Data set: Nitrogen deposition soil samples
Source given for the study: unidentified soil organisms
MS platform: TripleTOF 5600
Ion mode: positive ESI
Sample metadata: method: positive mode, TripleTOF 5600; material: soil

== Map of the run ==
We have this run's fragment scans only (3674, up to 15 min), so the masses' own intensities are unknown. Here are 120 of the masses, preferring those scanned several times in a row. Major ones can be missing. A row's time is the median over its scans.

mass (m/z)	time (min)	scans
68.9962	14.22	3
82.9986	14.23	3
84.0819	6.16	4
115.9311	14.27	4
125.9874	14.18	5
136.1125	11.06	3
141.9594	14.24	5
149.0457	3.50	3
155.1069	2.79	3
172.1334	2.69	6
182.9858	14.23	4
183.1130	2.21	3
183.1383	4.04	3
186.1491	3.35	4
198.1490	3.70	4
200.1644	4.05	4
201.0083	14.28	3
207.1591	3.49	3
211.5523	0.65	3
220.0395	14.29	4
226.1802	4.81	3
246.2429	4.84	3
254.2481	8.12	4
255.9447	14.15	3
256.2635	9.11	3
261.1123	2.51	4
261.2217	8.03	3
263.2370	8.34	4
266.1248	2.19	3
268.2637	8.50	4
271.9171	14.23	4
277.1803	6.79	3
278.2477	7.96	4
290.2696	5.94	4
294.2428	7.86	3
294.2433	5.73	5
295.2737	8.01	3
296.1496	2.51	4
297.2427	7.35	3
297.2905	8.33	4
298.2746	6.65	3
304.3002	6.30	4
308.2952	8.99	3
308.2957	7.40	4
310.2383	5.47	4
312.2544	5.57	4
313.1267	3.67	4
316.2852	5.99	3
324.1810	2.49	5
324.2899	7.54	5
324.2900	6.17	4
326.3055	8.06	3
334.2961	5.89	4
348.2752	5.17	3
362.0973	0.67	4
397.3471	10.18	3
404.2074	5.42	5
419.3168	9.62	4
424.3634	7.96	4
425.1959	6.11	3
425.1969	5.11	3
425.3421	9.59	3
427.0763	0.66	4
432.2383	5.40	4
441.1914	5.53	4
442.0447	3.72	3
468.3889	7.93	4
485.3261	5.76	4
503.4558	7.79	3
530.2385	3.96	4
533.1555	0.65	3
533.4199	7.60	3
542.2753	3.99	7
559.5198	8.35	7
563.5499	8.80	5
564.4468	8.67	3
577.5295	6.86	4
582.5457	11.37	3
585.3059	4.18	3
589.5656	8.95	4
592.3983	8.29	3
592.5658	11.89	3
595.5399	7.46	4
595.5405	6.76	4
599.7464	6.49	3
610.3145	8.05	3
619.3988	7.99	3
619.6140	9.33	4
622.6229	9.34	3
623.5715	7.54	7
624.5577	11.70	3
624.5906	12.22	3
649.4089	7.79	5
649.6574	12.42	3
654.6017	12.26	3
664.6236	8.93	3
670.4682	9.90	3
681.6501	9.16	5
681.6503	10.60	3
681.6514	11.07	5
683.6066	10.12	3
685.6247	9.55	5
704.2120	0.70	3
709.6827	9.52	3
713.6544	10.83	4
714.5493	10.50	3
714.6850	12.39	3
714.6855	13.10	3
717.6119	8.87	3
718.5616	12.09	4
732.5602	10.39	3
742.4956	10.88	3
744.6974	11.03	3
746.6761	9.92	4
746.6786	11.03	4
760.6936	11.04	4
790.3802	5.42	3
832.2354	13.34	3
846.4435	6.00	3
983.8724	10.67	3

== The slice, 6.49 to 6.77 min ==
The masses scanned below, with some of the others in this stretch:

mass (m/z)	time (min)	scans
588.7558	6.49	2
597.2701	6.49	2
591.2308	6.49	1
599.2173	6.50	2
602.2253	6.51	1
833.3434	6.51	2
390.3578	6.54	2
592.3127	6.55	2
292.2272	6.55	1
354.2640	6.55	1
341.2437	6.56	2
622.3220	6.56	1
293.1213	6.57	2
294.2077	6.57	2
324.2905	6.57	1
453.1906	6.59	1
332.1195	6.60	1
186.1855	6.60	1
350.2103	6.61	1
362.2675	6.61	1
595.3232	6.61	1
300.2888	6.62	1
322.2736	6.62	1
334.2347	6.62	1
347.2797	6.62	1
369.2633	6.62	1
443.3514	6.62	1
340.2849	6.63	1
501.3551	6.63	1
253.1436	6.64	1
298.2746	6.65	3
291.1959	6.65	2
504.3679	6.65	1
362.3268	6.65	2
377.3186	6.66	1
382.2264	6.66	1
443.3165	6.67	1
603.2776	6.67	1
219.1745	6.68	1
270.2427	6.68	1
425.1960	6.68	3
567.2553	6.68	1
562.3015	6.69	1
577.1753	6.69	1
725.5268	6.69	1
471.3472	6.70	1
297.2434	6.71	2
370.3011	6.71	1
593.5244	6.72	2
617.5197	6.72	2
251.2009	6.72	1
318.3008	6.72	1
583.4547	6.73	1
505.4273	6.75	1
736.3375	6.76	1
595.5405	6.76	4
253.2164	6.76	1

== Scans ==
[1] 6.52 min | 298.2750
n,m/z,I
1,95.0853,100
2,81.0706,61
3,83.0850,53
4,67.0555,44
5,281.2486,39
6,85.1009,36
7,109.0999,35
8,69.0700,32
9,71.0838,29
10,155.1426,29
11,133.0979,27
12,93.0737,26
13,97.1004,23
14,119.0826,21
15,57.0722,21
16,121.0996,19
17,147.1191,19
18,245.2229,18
The ion is C18H36NO2+.
Fragment ions: 67.0555 = C5H7+ | 69.0700 = C5H9+ | 81.0706 = C6H9+ | 83.0850 = C6H11+ | 85.1009 = C6H13+ | 95.0853 = C7H11+ | 97.1004 = C7H13+ | 155.1426 = C10H19O+ | 281.2486 = C18H33O2+

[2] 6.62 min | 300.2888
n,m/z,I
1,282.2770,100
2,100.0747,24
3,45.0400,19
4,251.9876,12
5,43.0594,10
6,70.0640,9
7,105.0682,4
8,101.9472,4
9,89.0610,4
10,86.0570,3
Losses from the precursor: H2O to 282.2770. Fragments with one fitting formula: 70.0640 C4H8N+.

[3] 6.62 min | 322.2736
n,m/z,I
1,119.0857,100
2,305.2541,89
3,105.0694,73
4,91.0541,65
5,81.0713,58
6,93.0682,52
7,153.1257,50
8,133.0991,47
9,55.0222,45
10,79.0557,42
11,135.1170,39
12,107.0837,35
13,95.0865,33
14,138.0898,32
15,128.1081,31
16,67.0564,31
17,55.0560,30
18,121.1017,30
The ion is C20H36NO2+.

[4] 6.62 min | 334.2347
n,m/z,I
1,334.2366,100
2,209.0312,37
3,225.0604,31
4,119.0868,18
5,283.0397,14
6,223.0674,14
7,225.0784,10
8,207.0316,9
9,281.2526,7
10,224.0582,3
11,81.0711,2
Fragments with one fitting formula: 119.0868 C9H11+, 81.0711 C6H9+.

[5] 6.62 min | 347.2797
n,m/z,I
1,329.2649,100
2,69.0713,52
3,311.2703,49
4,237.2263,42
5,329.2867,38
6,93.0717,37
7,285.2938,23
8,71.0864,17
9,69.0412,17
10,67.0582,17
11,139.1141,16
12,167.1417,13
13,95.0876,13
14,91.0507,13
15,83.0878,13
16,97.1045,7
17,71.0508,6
Best ion formula, uncertain: C19H39O5+. This ion alone may not settle the call.

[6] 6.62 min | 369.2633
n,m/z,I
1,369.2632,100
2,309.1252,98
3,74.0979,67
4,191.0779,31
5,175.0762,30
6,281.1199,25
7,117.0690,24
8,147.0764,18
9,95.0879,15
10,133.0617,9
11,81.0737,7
Best ion formula, uncertain: C19H38NaO5+. This ion alone may not settle the call.

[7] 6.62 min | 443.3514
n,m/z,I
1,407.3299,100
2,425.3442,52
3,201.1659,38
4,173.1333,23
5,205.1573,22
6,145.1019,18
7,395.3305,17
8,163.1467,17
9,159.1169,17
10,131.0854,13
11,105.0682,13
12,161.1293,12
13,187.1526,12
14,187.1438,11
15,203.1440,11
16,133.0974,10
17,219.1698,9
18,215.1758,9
The ion is C29H47O3+.
Fragment ions: 131.0854 = C10H11+ | 145.1019 = C11H13+ | 159.1169 = C12H15+ | 173.1333 = C13H17+ | 201.1659 = C15H21+ | 203.1440 = C14H19O+ | 205.1573 = C14H21O+ | 395.3305 = C28H43O+ | 407.3299 = C29H43O+ | 425.3442 = C29H45O2+

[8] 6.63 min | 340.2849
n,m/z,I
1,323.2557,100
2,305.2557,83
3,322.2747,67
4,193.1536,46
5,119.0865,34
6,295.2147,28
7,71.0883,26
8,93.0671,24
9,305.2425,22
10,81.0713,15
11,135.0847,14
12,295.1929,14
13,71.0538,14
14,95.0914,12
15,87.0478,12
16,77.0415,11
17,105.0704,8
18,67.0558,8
The ion is C20H38NO3+. Some main peaks are unassigned, so the spectrum may be mixed.

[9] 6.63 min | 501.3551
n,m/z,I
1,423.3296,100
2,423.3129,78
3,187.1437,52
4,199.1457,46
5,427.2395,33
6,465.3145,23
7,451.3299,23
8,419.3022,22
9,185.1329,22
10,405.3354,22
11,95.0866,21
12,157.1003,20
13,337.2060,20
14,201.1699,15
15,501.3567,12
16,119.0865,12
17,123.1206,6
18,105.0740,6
Fragments with one fitting formula: 119.0865 C9H11+, 95.0866 C7H11+.

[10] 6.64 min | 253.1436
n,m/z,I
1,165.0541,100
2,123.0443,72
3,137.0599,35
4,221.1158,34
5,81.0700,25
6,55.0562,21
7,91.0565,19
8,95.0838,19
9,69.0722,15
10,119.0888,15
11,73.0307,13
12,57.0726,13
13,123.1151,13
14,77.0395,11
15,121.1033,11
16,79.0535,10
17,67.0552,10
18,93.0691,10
C14H21O4+; most likely C14H20O4 as [M+H]+. No structure assigned.
Fragment ions: 67.0552 = C5H7+ | 77.0395 = C6H5+ | 79.0535 = C6H7+ | 81.0700 = C6H9+ | 93.0691 = C7H9+ | 123.0443 = C7H7O2+ | 137.0599 = C8H9O2+ | 165.0541 = C9H9O3+ | 221.1158 = C13H17O3+

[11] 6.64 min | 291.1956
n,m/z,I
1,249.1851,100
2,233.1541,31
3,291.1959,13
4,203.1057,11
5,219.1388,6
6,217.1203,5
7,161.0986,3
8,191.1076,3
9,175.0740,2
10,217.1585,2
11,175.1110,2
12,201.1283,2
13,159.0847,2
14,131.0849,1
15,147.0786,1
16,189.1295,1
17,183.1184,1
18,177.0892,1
The ion is C18H27O3+.
Chance of each structure: COC(=O)CC(O)c1cc(C(C)(C)C)c(O)c(C(C)(C)C)c1 as [M+H-H2O]+: 8% | 1-(3,5-ditert-butyl-4-hydroxyphenyl)butane-1,3-dione, CC(=O)CC(=O)c1cc(C(C)(C)C)c(O)c(C(C)(C)C)c1 as [M+H]+: 5% | none of these: 87%
Fragment ions: 203.1057 = C13H15O2+ | 219.1388 = C14H19O2+ | 233.1541 = C15H21O2+ | 249.1851 = C16H25O2+ | 291.1959 = C18H27O3+ (precursor)

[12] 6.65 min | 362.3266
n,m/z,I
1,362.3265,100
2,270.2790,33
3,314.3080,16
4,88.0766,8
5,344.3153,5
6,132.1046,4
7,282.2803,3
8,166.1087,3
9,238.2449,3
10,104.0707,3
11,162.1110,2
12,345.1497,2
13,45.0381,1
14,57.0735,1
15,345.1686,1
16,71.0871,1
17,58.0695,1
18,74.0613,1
The ion is C20H44NO4+.
Chance of each structure for C20H43NO4 [M+H]+: 3-[2,3-dihydroxypropyl(tetradecyl)amino]propane-1,2-diol, CCCCCCCCCCCCCCN(CC(O)CO)CC(O)CO: 23% | none of these: 77%
Fragment ions: 88.0766 = C4H10NO+ | 104.0707 = C4H10NO2+ | 166.1087 = C6H16NO4+ | 270.2790 = C17H36NO+ | 282.2803 = C18H36NO+ | 314.3080 = C19H40NO2+ | 344.3153 = C20H42NO3+ | 362.3265 = C20H44NO4+ (precursor)

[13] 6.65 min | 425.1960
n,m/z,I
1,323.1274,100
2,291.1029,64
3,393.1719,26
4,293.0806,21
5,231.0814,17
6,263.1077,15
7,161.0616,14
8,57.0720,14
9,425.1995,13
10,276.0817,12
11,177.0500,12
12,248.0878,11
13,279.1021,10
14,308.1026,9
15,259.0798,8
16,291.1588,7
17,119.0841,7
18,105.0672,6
The ion is C25H29O6+.
Fragment ions: 161.0616 = C10H9O2+ | 231.0814 = C17H11O+ | 263.1077 = C18H15O2+ | 279.1021 = C18H15O3+ | 291.1029 = C19H15O3+ | 291.1588 = C17H23O4+ | 293.0806 = C18H13O4+ | 323.1274 = C20H19O4+ | 393.1719 = C24H25O5+ | 425.1995 = C25H29O6+ (precursor)

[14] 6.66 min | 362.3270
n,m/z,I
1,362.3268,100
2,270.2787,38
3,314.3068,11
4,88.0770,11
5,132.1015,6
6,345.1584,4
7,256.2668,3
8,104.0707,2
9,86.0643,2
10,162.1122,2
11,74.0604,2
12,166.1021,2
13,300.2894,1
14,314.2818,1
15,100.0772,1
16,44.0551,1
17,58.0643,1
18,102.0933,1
The ion is C20H44NO4+.
Chance of each structure for C20H43NO4 [M+H]+: 3-[2,3-dihydroxypropyl(tetradecyl)amino]propane-1,2-diol, CCCCCCCCCCCCCCN(CC(O)CO)CC(O)CO: 23% | none of these: 77%
Fragment ions: 74.0604 = C3H8NO+ | 88.0770 = C4H10NO+ | 104.0707 = C4H10NO2+ | 132.1015 = C6H14NO2+ | 162.1122 = C7H16NO3+ | 270.2787 = C17H36NO+ | 314.3068 = C19H40NO2+ | 362.3268 = C20H44NO4+ (precursor)

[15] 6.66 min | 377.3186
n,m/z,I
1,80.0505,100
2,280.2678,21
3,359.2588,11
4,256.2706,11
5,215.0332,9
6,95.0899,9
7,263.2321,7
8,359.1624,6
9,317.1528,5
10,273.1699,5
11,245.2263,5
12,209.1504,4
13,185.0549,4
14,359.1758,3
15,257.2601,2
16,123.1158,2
Best ion formula, uncertain: C23H41N2O2+.
Fragment ions: 80.0505 = C5H6N+ | 245.2263 = C18H29+

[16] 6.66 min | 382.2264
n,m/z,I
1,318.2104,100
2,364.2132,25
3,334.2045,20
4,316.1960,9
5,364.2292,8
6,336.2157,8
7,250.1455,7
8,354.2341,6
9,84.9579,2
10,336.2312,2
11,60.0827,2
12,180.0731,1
Best ion formula, uncertain: C17H36NO6S+.
Fragment ions: 316.1960 = C16H30NO3S+ | 318.2104 = C16H32NO3S+ | 334.2045 = C16H32NO4S+ | 354.2341 = C16H36NO5S+ | 364.2132 = C17H34NO5S+

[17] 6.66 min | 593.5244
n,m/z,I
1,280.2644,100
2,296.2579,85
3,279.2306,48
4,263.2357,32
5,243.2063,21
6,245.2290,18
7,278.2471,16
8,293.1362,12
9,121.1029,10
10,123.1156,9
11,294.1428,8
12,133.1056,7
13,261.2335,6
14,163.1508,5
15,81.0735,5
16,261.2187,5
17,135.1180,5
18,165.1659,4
Tentative formulas, best first: C36H69N2O4+, score 0.32. Fragments with one fitting formula: 121.1029 C9H13+.

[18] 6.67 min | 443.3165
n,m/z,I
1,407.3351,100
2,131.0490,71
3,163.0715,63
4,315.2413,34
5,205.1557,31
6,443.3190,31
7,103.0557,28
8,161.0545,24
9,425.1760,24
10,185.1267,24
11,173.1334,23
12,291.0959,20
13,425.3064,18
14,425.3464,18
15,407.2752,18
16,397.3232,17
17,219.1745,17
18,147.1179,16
Best ion formula, uncertain: C28H43O4+. Some main peaks are unassigned, so the spectrum may be mixed.

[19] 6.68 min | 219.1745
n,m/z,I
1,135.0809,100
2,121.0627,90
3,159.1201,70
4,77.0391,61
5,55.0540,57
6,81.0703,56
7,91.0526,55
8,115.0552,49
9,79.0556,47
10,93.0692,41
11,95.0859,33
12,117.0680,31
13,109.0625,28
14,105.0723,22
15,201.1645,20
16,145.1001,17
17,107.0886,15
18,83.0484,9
C15H23O+; most likely C15H22O as [M+H]+. No structure assigned.
Fragment ions: 55.0540 = C4H7+ | 77.0391 = C6H5+ | 79.0556 = C6H7+ | 81.0703 = C6H9+ | 83.0484 = C5H7O+ | 93.0692 = C7H9+ | 95.0859 = C7H11+ | 115.0552 = C9H7+ | 135.0809 = C9H11O+ | 145.1001 = C11H13+ | 201.1645 = C15H21+

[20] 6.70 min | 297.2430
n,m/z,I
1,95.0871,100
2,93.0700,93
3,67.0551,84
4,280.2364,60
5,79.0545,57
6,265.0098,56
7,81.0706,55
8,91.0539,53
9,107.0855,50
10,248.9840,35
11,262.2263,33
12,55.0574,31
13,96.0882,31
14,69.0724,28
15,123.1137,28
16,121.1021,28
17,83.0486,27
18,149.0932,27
The ion is C18H33O3+.
Fragment ions: 67.0551 = C5H7+ | 79.0545 = C6H7+ | 81.0706 = C6H9+ | 83.0486 = C5H7O+ | 91.0539 = C7H7+ | 93.0700 = C7H9+ | 95.0871 = C7H11+ | 107.0855 = C8H11+ | 121.1021 = C9H13+

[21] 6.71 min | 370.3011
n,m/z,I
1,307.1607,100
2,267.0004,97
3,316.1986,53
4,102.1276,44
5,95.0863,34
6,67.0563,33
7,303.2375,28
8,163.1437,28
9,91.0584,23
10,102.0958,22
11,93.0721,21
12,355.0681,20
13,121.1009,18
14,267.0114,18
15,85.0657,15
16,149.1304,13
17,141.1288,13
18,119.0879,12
Fragments with one fitting formula: 163.1437 C7H19N2O2+, 102.1276 C6H16N+, 95.0863 C7H11+.

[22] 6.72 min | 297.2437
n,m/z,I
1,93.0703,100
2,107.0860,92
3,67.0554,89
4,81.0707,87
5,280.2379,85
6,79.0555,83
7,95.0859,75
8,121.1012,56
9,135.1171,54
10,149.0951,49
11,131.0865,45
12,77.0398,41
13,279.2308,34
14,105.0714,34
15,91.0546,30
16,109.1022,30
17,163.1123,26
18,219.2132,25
The ion is C18H33O3+.
Fragment ions: 67.0554 = C5H7+ | 77.0398 = C6H5+ | 79.0555 = C6H7+ | 81.0707 = C6H9+ | 91.0546 = C7H7+ | 93.0703 = C7H9+ | 95.0859 = C7H11+ | 105.0714 = C8H9+ | 107.0860 = C8H11+ | 109.1022 = C8H13+ | 121.1012 = C9H13+ | 131.0865 = C10H11+ | 135.1171 = C10H15+ | 149.0951 = C10H13O+ | 163.1123 = C11H15O+ | 219.2132 = C16H27+ | 279.2308 = C18H31O2+

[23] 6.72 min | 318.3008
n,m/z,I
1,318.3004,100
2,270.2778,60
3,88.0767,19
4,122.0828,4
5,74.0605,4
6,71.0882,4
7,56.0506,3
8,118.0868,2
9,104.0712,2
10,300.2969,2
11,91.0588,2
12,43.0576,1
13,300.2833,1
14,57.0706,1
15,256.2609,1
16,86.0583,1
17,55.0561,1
The ion is C18H40NO3+.
Chance of each structure for C18H39NO3 [M+H]+: N,N-bis(2-hydroxyethyl)tetradecan-1-amine oxide, CCCCCCCCCCCCCC[N+]([O-])(CCO)CCO: 27% | none of these: 73%
Fragment ions: 56.0506 = C3H6N+ | 74.0605 = C3H8NO+ | 88.0767 = C4H10NO+ | 122.0828 = C4H12NO3+ | 270.2778 = C17H36NO+ | 318.3004 = C18H40NO3+ (precursor)

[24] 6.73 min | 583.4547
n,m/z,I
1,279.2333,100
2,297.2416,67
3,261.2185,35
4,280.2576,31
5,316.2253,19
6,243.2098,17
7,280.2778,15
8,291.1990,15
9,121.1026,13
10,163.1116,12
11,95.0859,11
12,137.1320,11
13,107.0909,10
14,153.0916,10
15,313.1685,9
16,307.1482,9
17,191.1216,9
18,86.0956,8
Fragments with one fitting formula: 121.1026 C9H13+, 95.0859 C7H11+, 86.0956 C5H12N+.

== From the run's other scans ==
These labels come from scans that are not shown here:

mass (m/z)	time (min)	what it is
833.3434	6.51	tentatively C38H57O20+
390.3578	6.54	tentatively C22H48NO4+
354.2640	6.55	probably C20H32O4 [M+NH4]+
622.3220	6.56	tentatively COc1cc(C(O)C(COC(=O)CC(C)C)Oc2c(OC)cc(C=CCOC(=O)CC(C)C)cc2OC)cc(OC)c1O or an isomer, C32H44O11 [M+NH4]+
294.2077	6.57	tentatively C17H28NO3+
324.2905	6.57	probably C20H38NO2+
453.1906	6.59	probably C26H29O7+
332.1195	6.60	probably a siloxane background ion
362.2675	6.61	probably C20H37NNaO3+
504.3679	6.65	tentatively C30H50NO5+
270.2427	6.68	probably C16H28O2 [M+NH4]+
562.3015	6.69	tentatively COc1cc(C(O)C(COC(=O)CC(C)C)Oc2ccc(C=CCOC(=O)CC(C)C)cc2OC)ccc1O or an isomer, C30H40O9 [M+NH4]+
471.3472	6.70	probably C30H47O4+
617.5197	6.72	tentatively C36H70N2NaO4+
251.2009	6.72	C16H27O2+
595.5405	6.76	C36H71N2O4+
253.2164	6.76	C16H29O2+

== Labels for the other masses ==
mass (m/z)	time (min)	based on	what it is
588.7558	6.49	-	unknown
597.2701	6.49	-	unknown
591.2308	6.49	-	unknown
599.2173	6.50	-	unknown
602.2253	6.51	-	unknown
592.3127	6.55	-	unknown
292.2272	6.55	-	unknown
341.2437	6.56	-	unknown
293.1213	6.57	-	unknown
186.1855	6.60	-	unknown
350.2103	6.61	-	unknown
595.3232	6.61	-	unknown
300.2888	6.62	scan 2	unknown
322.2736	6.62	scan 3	probably C20H36NO2+
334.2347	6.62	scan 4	unknown
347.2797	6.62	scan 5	tentatively C19H39O5+
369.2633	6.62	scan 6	tentatively C19H38NaO5+
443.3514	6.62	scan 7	C29H47O3+
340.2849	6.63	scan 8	probably C20H38NO3+ (the spectrum may be mixed)
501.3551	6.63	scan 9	unknown
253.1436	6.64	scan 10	probably C14H20O4 [M+H]+
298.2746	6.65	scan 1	C18H36NO2+
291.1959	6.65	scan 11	C18H27O3+
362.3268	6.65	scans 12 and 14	C20H44NO4+
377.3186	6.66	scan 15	tentatively C23H41N2O2+
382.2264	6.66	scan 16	tentatively C17H36NO6S+
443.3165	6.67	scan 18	tentatively C28H43O4+ (the spectrum may be mixed)
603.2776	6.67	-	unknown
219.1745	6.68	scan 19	probably C15H22O [M+H]+
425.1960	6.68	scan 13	C25H29O6+
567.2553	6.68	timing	probably [M+Na]+ of the molecule that gives 562.3015 (C30H40O9)
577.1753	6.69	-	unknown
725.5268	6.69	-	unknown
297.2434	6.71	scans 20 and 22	C18H33O3+
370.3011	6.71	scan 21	unknown
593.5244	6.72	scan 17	unknown
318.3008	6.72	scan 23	C18H40NO3+
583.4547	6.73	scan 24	unknown
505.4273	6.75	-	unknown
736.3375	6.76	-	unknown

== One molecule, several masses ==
- At 6.69 min, 2 masses probably come from one molecule, tentatively COc1cc(C(O)C(COC(=O)CC(C)C)Oc2ccc(C=CCOC(=O)CC(C)C)cc2OC)ccc1O or an isomer (C30H40O9): 562.3015 [M+NH4]+ and 567.2553 [M+Na]+.